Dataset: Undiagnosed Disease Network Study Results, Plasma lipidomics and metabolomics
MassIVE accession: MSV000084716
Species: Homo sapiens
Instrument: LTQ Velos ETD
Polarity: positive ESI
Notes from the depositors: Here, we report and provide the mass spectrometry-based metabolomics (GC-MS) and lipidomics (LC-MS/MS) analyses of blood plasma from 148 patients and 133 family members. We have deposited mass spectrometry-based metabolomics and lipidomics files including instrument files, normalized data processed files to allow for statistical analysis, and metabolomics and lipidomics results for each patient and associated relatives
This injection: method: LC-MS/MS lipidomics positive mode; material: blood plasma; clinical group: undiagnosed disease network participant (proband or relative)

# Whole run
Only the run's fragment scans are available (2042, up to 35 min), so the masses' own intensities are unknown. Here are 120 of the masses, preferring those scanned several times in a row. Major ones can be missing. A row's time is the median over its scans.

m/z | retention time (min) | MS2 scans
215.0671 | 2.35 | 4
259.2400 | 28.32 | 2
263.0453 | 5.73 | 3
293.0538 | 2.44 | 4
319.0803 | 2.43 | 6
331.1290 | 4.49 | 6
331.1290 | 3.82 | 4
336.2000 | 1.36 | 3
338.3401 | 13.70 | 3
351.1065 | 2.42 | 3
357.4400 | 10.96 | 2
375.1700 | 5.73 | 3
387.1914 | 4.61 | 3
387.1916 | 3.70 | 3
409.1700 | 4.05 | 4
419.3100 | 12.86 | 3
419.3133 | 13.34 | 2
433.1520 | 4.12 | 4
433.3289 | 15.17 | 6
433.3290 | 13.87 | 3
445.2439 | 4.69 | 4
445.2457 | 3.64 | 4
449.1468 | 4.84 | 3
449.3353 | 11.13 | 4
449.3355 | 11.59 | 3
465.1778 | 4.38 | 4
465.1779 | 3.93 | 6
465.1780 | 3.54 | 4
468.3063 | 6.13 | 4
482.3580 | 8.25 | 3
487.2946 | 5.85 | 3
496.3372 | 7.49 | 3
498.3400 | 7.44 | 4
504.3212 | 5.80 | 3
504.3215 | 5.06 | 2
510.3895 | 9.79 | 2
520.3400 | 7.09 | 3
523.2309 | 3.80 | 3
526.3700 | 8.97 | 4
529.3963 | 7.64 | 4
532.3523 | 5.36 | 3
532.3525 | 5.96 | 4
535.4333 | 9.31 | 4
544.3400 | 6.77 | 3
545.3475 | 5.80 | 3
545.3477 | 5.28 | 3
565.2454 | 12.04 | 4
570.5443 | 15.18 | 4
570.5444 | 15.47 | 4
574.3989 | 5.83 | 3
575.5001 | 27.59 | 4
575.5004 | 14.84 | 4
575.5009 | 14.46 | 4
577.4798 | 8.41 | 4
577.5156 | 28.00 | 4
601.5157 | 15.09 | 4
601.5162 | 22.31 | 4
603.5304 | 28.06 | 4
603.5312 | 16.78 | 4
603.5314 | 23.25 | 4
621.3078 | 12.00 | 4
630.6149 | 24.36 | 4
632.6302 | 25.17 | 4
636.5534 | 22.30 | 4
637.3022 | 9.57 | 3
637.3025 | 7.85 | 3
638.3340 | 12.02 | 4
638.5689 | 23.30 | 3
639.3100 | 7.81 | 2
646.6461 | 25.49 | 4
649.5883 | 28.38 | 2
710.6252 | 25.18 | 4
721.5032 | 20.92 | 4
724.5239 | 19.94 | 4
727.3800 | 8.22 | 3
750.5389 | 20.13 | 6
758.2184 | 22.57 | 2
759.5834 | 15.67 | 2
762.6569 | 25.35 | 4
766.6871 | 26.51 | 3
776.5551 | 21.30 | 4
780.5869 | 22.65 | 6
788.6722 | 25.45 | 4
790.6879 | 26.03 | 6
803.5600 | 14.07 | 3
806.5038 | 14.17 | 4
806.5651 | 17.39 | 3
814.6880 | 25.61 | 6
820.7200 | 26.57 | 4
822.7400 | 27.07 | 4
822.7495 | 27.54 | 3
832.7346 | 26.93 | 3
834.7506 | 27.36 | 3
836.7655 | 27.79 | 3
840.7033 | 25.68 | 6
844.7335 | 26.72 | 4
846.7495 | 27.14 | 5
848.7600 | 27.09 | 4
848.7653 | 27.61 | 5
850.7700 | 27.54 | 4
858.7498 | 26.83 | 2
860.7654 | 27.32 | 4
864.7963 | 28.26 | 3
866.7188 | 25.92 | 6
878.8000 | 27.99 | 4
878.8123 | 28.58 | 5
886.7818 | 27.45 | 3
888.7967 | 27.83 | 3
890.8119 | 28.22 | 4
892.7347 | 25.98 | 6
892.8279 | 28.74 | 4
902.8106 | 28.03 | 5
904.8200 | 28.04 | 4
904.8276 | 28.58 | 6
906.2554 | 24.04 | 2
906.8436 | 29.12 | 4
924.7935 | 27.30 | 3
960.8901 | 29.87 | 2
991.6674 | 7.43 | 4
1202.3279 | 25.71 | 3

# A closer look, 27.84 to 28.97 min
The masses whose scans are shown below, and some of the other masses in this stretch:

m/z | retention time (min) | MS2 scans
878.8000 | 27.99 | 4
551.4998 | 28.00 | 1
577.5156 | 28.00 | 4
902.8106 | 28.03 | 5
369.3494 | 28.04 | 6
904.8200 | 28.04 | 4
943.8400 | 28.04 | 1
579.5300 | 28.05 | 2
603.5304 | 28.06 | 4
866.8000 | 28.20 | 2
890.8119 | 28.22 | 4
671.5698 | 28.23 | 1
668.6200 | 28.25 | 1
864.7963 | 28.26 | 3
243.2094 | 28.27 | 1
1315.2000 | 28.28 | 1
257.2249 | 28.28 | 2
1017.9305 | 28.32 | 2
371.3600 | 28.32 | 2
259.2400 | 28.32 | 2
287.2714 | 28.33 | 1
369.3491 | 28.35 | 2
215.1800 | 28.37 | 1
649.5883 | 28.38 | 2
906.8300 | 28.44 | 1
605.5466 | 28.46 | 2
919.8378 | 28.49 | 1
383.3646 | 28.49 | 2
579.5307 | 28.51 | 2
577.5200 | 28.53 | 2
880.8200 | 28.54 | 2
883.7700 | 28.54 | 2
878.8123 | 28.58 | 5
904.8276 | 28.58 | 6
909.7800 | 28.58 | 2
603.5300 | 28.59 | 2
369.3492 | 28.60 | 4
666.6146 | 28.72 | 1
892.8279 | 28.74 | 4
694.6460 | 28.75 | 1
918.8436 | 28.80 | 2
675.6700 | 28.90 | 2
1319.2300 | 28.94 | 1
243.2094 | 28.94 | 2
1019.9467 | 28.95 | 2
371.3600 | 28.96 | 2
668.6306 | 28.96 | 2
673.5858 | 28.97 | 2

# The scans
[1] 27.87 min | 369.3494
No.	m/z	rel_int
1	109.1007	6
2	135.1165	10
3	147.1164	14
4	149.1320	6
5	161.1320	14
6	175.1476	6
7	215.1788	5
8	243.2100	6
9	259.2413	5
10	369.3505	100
Ion formula C27H45+; adduct and structure open.
Peak assignments: 109.1007 C8H13+ | 135.1165 C10H15+ | 147.1164 C11H15+ | 149.1320 C11H17+ | 161.1320 C12H17+ | 175.1476 C13H19+ loss of C14H26 | 215.1788 C16H23+ loss of C11H22 | 243.2100 C18H27+ loss of C9H18 | 259.2413 C19H31+ loss of C8H14 | 369.3505 C27H45+ (precursor)

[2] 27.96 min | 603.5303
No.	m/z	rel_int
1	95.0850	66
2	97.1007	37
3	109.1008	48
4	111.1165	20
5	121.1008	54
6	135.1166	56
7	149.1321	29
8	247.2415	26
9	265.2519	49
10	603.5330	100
Ion formula C39H71O4+; adduct and structure open. Class: Glycerolipids.
Peak assignments: 95.0850 C7H11+ | 97.1007 C7H13+ | 109.1008 C8H13+ | 111.1165 C8H15+ | 121.1008 C9H13+ | 135.1166 C10H15+ | 149.1321 C11H17+ | 247.2415 C18H31+ | 265.2519 C18H33O+ | 603.5330 C39H71O4+ (precursor)

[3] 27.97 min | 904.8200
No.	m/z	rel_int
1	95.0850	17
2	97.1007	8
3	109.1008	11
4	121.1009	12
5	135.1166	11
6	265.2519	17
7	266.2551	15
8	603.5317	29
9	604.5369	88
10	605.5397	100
Ion formula C57H108NO6+; adduct and structure open. What was isolated is the M+2 isotope of that ion.

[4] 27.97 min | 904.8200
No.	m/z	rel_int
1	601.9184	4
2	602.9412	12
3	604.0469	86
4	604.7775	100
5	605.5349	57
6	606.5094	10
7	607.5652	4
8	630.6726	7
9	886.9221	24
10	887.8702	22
Best ion formula, uncertain: C57H108NO6+. What was isolated is the M+2 isotope of that ion.

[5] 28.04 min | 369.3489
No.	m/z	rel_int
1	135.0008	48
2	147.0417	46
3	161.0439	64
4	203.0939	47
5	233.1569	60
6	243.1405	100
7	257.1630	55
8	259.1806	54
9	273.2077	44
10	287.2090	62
Ion formula C27H45+; adduct and structure open. A better scan would help confirm this. Some main peaks are unassigned, so the spectrum may be mixed.

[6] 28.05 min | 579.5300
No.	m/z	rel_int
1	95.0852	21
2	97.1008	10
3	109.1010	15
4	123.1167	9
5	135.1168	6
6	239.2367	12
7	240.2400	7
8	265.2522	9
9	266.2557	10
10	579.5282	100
By mass alone: 135.1168 C10H15+, 123.1167 C9H15+, 109.1010 C8H13+, 97.1008 C7H13+, 95.0852 C7H11+. Tentative formulas, best first: C37H71O4+ 0.41.

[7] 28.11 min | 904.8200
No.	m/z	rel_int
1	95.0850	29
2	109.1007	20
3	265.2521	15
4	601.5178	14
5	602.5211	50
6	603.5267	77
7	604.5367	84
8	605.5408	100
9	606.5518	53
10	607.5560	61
Ion formula C57H108NO6+; adduct and structure open. What was isolated is the M+2 isotope of that ion.

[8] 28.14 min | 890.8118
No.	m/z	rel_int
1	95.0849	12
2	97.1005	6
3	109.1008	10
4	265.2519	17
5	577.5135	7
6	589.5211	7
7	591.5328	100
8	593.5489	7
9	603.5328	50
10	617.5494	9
Lipid: TG 53:2 (C56H104O6, [M+NH4]+). Sum composition; the individual chains are not resolved.
Peak assignments: 95.0849 C7H11+ | 97.1005 C7H13+ | 109.1008 C8H13+ | 265.2519 C18H33O+ | 591.5328 C38H71O4+ | 593.5489 C38H73O4+ | 603.5328 C39H71O4+ | 617.5494 C40H73O4+

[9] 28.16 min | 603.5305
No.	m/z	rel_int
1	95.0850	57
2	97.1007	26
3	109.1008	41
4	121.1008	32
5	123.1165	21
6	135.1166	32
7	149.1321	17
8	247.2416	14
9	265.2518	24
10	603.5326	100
Ion formula C39H71O4+; adduct and structure open. Class: Glycerolipids.
Peak assignments: 95.0850 C7H11+ | 97.1007 C7H13+ | 109.1008 C8H13+ | 121.1008 C9H13+ | 123.1165 C9H15+ | 135.1166 C10H15+ | 149.1321 C11H17+ | 247.2416 C18H31+ | 265.2518 C18H33O+ | 603.5326 C39H71O4+ (precursor)

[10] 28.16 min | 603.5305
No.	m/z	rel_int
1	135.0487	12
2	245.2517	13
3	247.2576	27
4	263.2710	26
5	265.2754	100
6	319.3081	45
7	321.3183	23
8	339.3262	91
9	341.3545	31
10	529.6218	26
Ion formula C39H71O4+; adduct and structure open. A better scan would help confirm this.

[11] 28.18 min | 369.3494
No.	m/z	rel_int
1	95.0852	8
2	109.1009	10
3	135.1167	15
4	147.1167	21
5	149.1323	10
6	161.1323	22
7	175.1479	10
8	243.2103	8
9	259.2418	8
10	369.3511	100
Ion formula C27H45+; adduct and structure open. Class: Steroids and steroid derivatives.
Peak assignments: 95.0852 C7H11+ | 109.1009 C8H13+ | 135.1167 C10H15+ | 147.1167 C11H15+ | 149.1323 C11H17+ | 161.1323 C12H17+ | 175.1479 C13H19+ loss of C14H26 | 243.2103 C18H27+ loss of C9H18 | 259.2418 C19H31+ loss of C8H14 | 369.3511 C27H45+ (precursor)

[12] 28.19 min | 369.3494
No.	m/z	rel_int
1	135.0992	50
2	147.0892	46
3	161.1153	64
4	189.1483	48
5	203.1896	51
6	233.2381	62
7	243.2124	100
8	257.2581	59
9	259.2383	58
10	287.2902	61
Ion formula C27H45+; adduct and structure open. A better scan would help confirm this. Some main peaks are unassigned, so the spectrum may be mixed.

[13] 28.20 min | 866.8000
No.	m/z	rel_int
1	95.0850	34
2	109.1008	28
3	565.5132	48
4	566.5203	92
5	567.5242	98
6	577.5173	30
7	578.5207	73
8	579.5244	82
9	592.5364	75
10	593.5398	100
By mass alone: 109.1008 C8H13+, 95.0850 C7H11+.

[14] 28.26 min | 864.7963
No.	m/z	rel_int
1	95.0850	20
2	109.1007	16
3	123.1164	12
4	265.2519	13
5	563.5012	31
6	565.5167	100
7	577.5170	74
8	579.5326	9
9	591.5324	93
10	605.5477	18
Lipid: TG 51:1 (C54H102O6, [M+NH4]+).
Peak assignments: 95.0850 C7H11+ | 109.1007 C8H13+ | 123.1164 C9H15+ | 265.2519 C18H33O+ | 563.5012 C36H67O4+ | 565.5167 C36H69O4+ | 577.5170 C37H69O4+ | 579.5326 C37H71O4+ | 591.5324 C38H71O4+ | 605.5477 C39H73O4+

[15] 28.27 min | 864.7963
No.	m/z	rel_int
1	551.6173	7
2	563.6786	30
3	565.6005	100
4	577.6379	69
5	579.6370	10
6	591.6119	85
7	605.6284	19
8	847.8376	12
Ion formula C54H106NO6+; adduct and structure open. A better scan would help confirm this.

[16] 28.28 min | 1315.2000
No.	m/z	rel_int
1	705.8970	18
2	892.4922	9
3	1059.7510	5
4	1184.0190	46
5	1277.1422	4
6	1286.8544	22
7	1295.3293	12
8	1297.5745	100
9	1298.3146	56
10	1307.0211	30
Ion formula C90H156NO4+; adduct and structure open. This ion alone may not settle the call.

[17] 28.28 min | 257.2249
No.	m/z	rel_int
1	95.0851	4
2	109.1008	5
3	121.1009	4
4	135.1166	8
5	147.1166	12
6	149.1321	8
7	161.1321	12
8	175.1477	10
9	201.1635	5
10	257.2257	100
Ion formula C19H29+; adduct and structure open.
Peak assignments: 95.0851 C7H11+ loss of C12H18 | 109.1008 C8H13+ loss of C11H16 | 121.1009 C9H13+ loss of C10H16 | 135.1166 C10H15+ loss of C9H14 | 147.1166 C11H15+ loss of C8H14 | 149.1321 C11H17+ loss of C8H12 | 161.1321 C12H17+ loss of C7H12 | 175.1477 C13H19+ loss of C6H10 | 201.1635 C15H21+ loss of C4H8 | 257.2257 C19H29+ (precursor)

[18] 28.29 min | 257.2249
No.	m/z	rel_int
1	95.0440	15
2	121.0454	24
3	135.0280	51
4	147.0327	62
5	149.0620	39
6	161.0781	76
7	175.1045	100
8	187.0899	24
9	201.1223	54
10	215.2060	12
Ion formula C19H29+; adduct and structure open. A better scan would help confirm this. Some main peaks are unassigned, so the spectrum may be mixed.

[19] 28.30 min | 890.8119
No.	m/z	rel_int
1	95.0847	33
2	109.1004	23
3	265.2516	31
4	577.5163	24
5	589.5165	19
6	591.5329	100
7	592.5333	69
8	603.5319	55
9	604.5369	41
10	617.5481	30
Lipid: TG 53:2 (C56H104O6, [M+NH4]+).
Peak assignments: 95.0847 C7H11+ | 109.1004 C8H13+ | 265.2516 C18H33O+ | 577.5163 C37H69O4+ | 589.5165 C38H69O4+ | 591.5329 C38H71O4+ | 603.5319 C39H71O4+ | 617.5481 C40H73O4+

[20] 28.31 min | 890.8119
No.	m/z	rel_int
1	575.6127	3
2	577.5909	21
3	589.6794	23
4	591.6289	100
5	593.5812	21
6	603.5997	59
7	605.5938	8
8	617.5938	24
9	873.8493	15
Ion formula C56H108NO6+; adduct and structure open. A better scan would help confirm this.

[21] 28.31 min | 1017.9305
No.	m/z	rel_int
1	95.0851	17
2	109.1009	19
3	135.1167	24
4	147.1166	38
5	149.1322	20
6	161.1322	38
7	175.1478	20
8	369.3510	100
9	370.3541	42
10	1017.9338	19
By mass alone: 161.1322 C12H17+, 149.1322 C11H17+, 147.1166 C11H15+, 135.1167 C10H15+, 109.1009 C8H13+, 95.0851 C7H11+.

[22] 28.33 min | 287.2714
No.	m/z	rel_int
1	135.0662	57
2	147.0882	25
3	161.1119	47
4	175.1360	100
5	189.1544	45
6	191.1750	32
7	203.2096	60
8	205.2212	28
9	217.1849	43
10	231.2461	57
Ion formula C21H35+; adduct and structure open. A better scan would help confirm this. Some main peaks are unassigned, so the spectrum may be mixed.

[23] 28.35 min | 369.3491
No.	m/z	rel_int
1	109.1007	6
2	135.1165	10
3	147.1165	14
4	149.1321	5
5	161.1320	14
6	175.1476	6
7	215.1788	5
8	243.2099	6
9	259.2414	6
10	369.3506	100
Ion formula C27H45+; adduct and structure open. Class: Steroids and steroid derivatives.
Peak assignments: 109.1007 C8H13+ | 135.1165 C10H15+ | 147.1165 C11H15+ | 149.1321 C11H17+ | 161.1320 C12H17+ | 175.1476 C13H19+ loss of C14H26 | 215.1788 C16H23+ loss of C11H22 | 243.2099 C18H27+ loss of C9H18 | 259.2414 C19H31+ loss of C8H14 | 369.3506 C27H45+ (precursor)

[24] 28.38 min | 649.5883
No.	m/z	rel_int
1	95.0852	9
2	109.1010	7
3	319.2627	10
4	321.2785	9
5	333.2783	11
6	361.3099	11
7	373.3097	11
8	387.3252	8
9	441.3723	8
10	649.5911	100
Best ion formula, uncertain: C45H77O2+.
Peak assignments: 95.0852 C7H11+ | 109.1010 C8H13+ | 319.2627 C21H35O2+ | 321.2785 C21H37O2+ | 333.2783 C22H37O2+ | 361.3099 C24H41O2+ | 373.3097 C25H41O2+ | 387.3252 C26H43O2+ | 441.3723 C30H49O2+ | 649.5911 C45H77O2+ (precursor)

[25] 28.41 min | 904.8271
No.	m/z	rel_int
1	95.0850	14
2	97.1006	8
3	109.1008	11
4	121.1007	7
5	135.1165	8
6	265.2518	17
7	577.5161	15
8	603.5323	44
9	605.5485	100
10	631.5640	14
Level 3: TG 54:2 | C57H106O6 | [M+NH4]+.
Peak assignments: 95.0850 C7H11+ | 97.1006 C7H13+ | 109.1008 C8H13+ | 121.1007 C9H13+ | 135.1165 C10H15+ | 265.2518 C18H33O+ | 577.5161 C37H69O4+ | 603.5323 C39H71O4+ | 605.5485 C39H73O4+ | 631.5640 C41H75O4+

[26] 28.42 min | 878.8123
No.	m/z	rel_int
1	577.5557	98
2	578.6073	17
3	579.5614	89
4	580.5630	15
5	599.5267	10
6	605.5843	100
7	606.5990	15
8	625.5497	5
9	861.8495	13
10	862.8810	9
Best ion formula, uncertain: C55H108NO6+.
Peak assignments: 577.5557 C38H73O3+ | 605.5843 C40H77O3+

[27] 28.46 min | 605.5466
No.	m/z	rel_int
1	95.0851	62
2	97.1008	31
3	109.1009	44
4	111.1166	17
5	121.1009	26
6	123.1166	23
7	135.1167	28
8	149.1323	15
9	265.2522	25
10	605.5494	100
Ion formula C39H73O4+; adduct and structure open. Class: Glycerolipids.
Peak assignments: 95.0851 C7H11+ | 97.1008 C7H13+ | 109.1009 C8H13+ | 111.1166 C8H15+ | 121.1009 C9H13+ | 123.1166 C9H15+ | 135.1167 C10H15+ | 149.1323 C11H17+ | 265.2522 C18H33O+ | 605.5494 C39H73O4+ (precursor)

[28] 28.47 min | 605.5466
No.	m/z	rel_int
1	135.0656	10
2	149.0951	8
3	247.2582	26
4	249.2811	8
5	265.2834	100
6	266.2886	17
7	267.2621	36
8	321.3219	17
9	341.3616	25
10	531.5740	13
Best ion formula, uncertain: C39H73O4+. A better scan would help confirm this. Some main peaks are unassigned, so the spectrum may be mixed.

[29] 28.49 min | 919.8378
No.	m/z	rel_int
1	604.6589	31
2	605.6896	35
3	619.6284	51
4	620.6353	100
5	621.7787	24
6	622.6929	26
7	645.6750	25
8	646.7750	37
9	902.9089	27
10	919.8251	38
Best ion formula, uncertain: C57H111N2O6+. This ion alone may not settle the call.

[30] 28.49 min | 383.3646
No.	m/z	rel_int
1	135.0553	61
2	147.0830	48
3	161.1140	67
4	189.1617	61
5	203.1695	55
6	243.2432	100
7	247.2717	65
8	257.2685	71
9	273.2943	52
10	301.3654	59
Ion formula C28H47+; adduct and structure open. A better scan would help confirm this. Some main peaks are unassigned, so the spectrum may be mixed.

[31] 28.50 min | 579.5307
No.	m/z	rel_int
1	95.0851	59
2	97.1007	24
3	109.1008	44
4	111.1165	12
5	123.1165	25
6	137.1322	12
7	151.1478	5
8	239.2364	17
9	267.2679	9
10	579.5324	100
Best ion formula, uncertain: C37H71O4+.
Peak assignments: 95.0851 C7H11+ | 97.1007 C7H13+ | 109.1008 C8H13+ | 111.1165 C8H15+ | 123.1165 C9H15+ | 137.1322 C10H17+ | 151.1478 C11H19+ | 239.2364 C16H31O+ | 267.2679 C18H35O+ | 579.5324 C37H71O4+ (precursor)

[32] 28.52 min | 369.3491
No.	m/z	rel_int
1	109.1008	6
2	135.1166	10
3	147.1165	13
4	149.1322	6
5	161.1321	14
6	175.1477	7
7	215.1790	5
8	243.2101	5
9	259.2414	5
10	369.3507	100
Ion formula C27H45+; adduct and structure open.
Peak assignments: 109.1008 C8H13+ | 135.1166 C10H15+ | 147.1165 C11H15+ | 149.1322 C11H17+ | 161.1321 C12H17+ | 175.1477 C13H19+ loss of C14H26 | 215.1790 C16H23+ loss of C11H22 | 243.2101 C18H27+ loss of C9H18 | 259.2414 C19H31+ loss of C8H14 | 369.3507 C27H45+ (precursor)

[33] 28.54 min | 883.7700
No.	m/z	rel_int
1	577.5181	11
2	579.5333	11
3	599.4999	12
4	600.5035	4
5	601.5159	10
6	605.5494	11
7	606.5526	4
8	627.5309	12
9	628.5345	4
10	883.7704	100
C55H104NaO6+; most likely C55H104O6 as [M+Na]+. No structure assigned. Class: Glycerolipids.
Peak assignments: 577.5181 C37H69O4+ | 579.5333 C37H71O4+ | 599.4999 C37H68NaO4+ | 605.5494 C39H73O4+ | 627.5309 C39H72NaO4+ | 883.7704 C55H104NaO6+ (precursor)

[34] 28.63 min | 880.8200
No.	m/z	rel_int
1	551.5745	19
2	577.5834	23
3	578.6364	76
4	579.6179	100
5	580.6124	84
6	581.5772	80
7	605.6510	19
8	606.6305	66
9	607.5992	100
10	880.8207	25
Best ion formula, uncertain: C55H108NO6+.

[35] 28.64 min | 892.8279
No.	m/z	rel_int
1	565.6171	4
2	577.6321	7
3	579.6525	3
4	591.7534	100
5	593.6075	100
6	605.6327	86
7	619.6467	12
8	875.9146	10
Best ion formula, uncertain: C56H110NO6+. A better scan would help confirm this.

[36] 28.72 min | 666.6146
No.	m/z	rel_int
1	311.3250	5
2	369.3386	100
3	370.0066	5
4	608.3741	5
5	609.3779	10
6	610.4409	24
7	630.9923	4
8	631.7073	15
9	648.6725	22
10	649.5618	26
Best ion formula, uncertain: C45H80NO2+. A better scan would help confirm this.
Peak assignments: 369.3386 C26H43N+•

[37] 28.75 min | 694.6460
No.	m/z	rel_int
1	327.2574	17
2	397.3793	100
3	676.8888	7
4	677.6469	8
Best ion formula, uncertain: C47H84NO2+. A better scan would help confirm this.

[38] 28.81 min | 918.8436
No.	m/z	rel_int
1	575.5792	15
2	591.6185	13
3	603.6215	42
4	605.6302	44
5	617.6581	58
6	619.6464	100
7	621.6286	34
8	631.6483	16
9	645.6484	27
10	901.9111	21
Best ion formula, uncertain: C58H112NO6+.

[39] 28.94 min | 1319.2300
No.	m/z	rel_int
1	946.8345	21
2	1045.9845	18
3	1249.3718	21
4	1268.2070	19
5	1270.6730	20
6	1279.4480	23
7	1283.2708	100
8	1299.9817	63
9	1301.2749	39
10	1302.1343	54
Best ion formula, uncertain: C90H160NO4+. This ion alone may not settle the call.

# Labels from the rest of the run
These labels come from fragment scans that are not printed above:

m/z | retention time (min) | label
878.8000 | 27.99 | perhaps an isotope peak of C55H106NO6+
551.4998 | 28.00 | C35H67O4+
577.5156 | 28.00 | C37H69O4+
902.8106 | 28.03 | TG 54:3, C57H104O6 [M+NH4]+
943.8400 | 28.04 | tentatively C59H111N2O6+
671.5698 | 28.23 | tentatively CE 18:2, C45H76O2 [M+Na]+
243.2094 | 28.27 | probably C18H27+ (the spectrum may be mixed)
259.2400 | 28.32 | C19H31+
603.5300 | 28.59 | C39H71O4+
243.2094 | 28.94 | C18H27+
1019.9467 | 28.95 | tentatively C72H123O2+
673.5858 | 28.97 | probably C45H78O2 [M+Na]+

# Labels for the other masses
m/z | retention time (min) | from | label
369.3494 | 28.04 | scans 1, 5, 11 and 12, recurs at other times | C27H45+ (perhaps background, or a peak's tail)
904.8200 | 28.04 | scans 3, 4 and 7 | perhaps an isotope peak of C57H108NO6+
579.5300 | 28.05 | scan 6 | unassigned
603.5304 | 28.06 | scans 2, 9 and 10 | C39H71O4+
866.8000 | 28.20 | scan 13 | unassigned
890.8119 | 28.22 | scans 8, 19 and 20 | TG 53:2, C56H104O6 [M+NH4]+
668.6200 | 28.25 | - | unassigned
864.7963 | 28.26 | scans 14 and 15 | TG 51:1, C54H102O6 [M+NH4]+
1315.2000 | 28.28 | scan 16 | probably C90H156NO4+
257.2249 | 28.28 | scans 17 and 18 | C19H29+
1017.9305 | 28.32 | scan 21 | unassigned
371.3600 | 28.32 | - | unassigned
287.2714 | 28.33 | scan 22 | probably C21H35+ (the spectrum may be mixed)
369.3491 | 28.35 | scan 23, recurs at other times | C27H45+ (perhaps background, or a peak's tail)
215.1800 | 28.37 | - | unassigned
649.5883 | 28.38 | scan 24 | tentatively C45H77O2+
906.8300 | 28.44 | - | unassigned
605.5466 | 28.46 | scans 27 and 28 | C39H73O4+
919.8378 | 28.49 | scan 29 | tentatively C57H111N2O6+
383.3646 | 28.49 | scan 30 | probably C28H47+ (the spectrum may be mixed)
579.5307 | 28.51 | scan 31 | tentatively C37H71O4+
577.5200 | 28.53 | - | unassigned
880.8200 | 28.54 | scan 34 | perhaps an isotope peak of C55H108NO6+
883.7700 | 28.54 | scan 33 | probably C55H104O6 [M+Na]+
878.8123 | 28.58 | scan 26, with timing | probably [M+NH4]+ of the molecule that gives 883.7700 (C55H104O6)
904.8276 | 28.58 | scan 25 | TG 54:2, C57H106O6 [M+NH4]+
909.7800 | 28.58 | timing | probably [M+Na]+ of the molecule that gives 904.8276 (TG 54:2)
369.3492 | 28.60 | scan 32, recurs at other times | C27H45+ (perhaps background, or a peak's tail)
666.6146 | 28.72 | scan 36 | tentatively C45H80NO2+
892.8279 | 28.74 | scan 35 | tentatively C56H110NO6+
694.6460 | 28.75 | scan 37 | tentatively C47H84NO2+
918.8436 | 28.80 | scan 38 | tentatively C58H112NO6+
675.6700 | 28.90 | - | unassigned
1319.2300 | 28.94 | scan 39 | tentatively C90H160NO4+
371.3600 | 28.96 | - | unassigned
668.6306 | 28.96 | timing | probably [M+NH4]+ of the molecule that gives 673.5858 (C45H78O2)

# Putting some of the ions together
- At 28.54 min, 2 masses probably come from one molecule, C55H104O6: 883.7700 [M+Na]+ and 878.8123 [M+NH4]+.
- At 28.58 min, 2 masses probably come from one molecule, TG 54:2 (C57H106O6): 904.8276 [M+NH4]+ and 909.7800 [M+Na]+.
- At 28.97 min, 2 masses probably come from one molecule, C45H78O2: 673.5858 [M+Na]+ and 668.6306 [M+NH4]+.